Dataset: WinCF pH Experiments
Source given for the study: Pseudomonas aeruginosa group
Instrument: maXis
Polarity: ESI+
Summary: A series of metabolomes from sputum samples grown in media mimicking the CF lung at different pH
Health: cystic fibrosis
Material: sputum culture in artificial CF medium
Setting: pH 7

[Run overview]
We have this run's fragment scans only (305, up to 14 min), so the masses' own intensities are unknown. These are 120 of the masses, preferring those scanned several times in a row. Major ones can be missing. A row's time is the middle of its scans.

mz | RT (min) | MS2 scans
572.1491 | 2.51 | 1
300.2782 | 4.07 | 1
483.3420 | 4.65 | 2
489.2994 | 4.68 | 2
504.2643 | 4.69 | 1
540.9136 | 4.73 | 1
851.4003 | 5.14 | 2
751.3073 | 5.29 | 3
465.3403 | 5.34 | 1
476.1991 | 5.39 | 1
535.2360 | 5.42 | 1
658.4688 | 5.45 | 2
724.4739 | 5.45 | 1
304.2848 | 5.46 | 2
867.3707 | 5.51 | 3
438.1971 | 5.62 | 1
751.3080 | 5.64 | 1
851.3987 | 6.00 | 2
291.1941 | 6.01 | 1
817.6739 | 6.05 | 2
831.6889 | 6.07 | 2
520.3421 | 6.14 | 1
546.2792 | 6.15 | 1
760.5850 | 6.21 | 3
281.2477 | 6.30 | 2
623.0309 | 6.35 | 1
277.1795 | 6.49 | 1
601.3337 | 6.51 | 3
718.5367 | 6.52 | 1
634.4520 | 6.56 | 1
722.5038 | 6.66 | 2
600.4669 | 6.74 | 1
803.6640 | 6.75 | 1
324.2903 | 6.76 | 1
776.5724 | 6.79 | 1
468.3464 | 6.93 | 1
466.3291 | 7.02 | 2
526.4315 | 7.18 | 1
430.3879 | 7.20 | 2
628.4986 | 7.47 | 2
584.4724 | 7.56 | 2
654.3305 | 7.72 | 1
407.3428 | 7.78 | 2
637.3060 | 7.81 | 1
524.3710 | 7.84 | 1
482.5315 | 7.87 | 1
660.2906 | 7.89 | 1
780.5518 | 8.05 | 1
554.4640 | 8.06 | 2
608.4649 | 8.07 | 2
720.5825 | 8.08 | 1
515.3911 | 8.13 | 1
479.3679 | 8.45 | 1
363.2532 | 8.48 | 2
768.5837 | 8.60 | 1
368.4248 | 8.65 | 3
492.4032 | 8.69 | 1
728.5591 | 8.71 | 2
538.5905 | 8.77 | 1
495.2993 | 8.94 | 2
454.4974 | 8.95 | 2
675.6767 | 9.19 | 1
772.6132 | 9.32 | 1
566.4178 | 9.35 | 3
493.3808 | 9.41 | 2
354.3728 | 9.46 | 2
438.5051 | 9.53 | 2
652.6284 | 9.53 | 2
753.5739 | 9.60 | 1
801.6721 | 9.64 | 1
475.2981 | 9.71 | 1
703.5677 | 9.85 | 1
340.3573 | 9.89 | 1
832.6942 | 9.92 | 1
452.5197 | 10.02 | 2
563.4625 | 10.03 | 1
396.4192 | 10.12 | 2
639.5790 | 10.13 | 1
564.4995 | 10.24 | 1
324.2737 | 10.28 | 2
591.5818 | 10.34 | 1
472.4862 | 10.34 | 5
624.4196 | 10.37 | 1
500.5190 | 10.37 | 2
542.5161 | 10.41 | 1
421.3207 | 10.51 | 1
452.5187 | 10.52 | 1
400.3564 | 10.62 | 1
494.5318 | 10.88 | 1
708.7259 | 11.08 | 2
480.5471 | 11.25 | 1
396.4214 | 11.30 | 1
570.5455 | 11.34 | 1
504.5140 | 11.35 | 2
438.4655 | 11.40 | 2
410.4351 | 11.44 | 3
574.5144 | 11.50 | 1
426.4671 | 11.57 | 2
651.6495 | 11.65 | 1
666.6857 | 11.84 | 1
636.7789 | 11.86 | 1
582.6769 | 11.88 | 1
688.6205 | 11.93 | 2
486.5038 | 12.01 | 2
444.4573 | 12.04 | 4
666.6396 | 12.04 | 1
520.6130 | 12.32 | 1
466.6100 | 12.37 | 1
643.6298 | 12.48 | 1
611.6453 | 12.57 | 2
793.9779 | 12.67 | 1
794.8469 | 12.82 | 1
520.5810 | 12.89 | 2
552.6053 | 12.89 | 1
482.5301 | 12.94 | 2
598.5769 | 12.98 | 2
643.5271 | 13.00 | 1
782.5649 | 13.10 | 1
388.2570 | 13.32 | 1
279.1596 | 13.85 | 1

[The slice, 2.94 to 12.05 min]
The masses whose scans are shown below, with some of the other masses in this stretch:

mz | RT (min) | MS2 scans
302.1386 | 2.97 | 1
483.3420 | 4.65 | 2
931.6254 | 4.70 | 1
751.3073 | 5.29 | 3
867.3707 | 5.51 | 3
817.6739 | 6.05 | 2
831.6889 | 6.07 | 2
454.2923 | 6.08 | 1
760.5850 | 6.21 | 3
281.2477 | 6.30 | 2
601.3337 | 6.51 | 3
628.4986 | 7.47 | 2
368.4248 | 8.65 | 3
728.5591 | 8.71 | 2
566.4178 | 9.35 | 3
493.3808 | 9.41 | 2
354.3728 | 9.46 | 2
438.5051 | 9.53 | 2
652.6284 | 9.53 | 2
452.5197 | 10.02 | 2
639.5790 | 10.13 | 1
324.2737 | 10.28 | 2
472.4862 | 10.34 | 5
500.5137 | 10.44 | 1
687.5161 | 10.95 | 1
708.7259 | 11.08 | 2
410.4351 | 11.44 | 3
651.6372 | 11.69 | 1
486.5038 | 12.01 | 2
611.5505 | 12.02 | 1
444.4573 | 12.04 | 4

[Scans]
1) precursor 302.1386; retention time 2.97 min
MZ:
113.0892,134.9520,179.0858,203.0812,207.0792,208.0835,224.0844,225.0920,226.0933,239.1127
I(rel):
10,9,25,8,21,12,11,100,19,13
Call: Composition C17H20NO4+; not identified further.
Annotated peaks:
- 225.0920 = C15H13O2+
- 224.0844 = C15H12O2+•
- 207.0792 = C15H11O+
- 179.0858 = C14H11+

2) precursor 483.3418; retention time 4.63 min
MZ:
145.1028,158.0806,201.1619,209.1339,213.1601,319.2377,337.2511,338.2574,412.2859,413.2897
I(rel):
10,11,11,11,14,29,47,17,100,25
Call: Likely glycocholic acid, CC(CCC(=O)NCC(=O)O)C1CCC2C3C(O)CC4CC(O)CCC4(C)C3CC(O)C12C (C26H43NO6, [M+NH4]+). Class: Steroids and steroid derivatives.
Annotated peaks:
- 412.2859 = C26H38NO3+
- 337.2511 = C24H33O+
- 319.2377 = C19H31N2O2+
- 213.1601 = C11H21N2O2+
- 158.0806 = C7H12NO3+ (piece *C(C)CCC(=O)NCC(=O)O)
Candidates for C26H43NO6 [M+NH4]+, with the chance of each:
- glycocholic acid, CC(CCC(=O)NCC(=O)O)C1CCC2C3C(O)CC4CC(O)CCC4(C)C3CC(O)C12C (77%)
- CC(CCC(=O)NCC(=O)O)C1CCC2C3(O)CCC4CC(O)CCC4(C)C3CC(O)C12C (6%)
- CC(CCC(=O)NCC(=O)O)C1CCC2C3CC(O)C4CC(O)CCC4(C)C3CC(O)C12C (4%)
- something else (13%)

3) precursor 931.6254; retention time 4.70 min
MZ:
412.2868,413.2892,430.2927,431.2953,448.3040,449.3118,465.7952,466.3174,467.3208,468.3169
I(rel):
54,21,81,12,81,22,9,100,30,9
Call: Appears at about the same time as scan 2, and the two masses fit one molecule, C26H43NO6, as [M+NH4]+ there and [2M+H]+ here. So this ion is probably C52H87N2O12+.
Annotated peaks:
- 468.3169 = C22H46NO9+
- 466.3174 = C26H44NO6+
- 449.3118 = C23H45O8+
- 448.3040 = C26H42NO5+
- 430.2927 = C26H40NO4+

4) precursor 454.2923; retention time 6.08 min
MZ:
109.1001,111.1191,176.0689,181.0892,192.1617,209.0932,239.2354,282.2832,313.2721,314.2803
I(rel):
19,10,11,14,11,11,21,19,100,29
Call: Fragments are those of a lysophosphatidylethanolamine. Mass fits LPE 16:0, C21H44NO7P, as [M+H]+.
Annotated peaks:
- 313.2721 = C19H37O3+
- 239.2354 = C16H31O+
- 209.0932 = C8H18O4P+
- 181.0892 = C13H11N+•
- 109.1001 = C8H13+

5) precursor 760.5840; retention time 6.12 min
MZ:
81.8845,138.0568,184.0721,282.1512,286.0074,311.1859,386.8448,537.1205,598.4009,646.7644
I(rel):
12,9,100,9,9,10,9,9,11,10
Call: [M+H]+ of PC 34:1, C42H82NO8P (rule-based lipid annotation). Only the total of carbons and double bonds is known.
Annotated peaks:
- 311.1859 = C17H27O5+
- 184.0721 = C5H15NO4P+

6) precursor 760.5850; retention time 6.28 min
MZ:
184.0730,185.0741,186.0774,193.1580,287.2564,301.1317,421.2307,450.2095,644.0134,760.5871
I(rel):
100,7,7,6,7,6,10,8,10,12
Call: Fragments are those of a phosphatidylcholine. Mass fits PC 34:1, C42H82NO8P, as [M+H]+.
Annotated peaks:
- 760.5871 = C42H83NO8P+ precursor
- 287.2564 = C17H35O3+
- 193.1580 = C13H21O+
- 184.0730 = C5H15NO4P+

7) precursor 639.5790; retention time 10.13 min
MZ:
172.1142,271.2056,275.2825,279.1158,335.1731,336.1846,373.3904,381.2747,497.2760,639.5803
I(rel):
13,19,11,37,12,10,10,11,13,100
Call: Ion formula probably C40H76N2NaO2+. This ion alone may not settle the call.

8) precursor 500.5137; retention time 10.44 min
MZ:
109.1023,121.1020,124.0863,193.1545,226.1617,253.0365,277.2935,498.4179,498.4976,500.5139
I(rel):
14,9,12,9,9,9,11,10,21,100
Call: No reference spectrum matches. No confident formula. Fragments with one fitting formula: 124.0863 C6H10N3+, 121.1020 C9H13+.

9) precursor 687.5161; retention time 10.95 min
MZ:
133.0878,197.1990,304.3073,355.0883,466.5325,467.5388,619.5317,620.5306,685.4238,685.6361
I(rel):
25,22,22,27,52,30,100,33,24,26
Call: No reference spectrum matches. No confident formula.

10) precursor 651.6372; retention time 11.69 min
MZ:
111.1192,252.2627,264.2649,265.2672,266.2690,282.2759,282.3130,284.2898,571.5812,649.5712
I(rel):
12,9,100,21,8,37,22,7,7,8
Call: Ion formula probably C41H83N2O3+. Much of the strong signal is not assigned to this ion.

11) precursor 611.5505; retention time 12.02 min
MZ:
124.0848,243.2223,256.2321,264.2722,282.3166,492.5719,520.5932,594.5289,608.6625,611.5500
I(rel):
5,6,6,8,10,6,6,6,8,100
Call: Composition C38H72N2NaO2+; not identified further. This ion alone may not settle the call.

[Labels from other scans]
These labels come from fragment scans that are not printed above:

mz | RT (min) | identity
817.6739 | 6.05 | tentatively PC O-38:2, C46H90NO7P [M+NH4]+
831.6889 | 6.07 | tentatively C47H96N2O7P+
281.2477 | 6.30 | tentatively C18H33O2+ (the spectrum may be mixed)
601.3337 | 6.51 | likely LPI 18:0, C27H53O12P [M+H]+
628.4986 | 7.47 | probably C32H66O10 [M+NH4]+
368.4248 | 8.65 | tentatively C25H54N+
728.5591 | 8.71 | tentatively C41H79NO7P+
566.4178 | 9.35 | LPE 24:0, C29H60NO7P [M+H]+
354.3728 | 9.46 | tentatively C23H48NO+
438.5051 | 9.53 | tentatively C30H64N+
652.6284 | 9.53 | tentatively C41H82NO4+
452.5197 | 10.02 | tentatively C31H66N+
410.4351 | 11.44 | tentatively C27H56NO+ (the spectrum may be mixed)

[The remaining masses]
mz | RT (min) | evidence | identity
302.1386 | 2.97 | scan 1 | C17H20NO4+
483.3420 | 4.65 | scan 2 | likely glycocholic acid, C26H43NO6 [M+NH4]+
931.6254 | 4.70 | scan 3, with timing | probably [2M+H]+ of the molecule that gives 483.3420 (likely glycocholic acid)
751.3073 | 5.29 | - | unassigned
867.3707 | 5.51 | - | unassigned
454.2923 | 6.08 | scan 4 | LPE 16:0, C21H44NO7P [M+H]+
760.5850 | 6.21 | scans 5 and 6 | PC 34:1, C42H82NO8P [M+H]+
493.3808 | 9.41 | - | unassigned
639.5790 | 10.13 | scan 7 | tentatively C40H76N2NaO2+
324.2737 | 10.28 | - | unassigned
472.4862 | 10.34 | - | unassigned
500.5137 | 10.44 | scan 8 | unassigned
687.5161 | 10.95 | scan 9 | unassigned
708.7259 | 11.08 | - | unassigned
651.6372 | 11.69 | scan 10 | tentatively C41H83N2O3+ (the spectrum may be mixed)
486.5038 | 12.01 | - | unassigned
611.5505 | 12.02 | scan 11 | probably C38H72N2NaO2+
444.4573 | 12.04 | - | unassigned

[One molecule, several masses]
- At 4.65 min, 2 masses probably come from one molecule, likely glycocholic acid (C26H43NO6): 483.3420 [M+NH4]+ and 931.6254 [2M+H]+.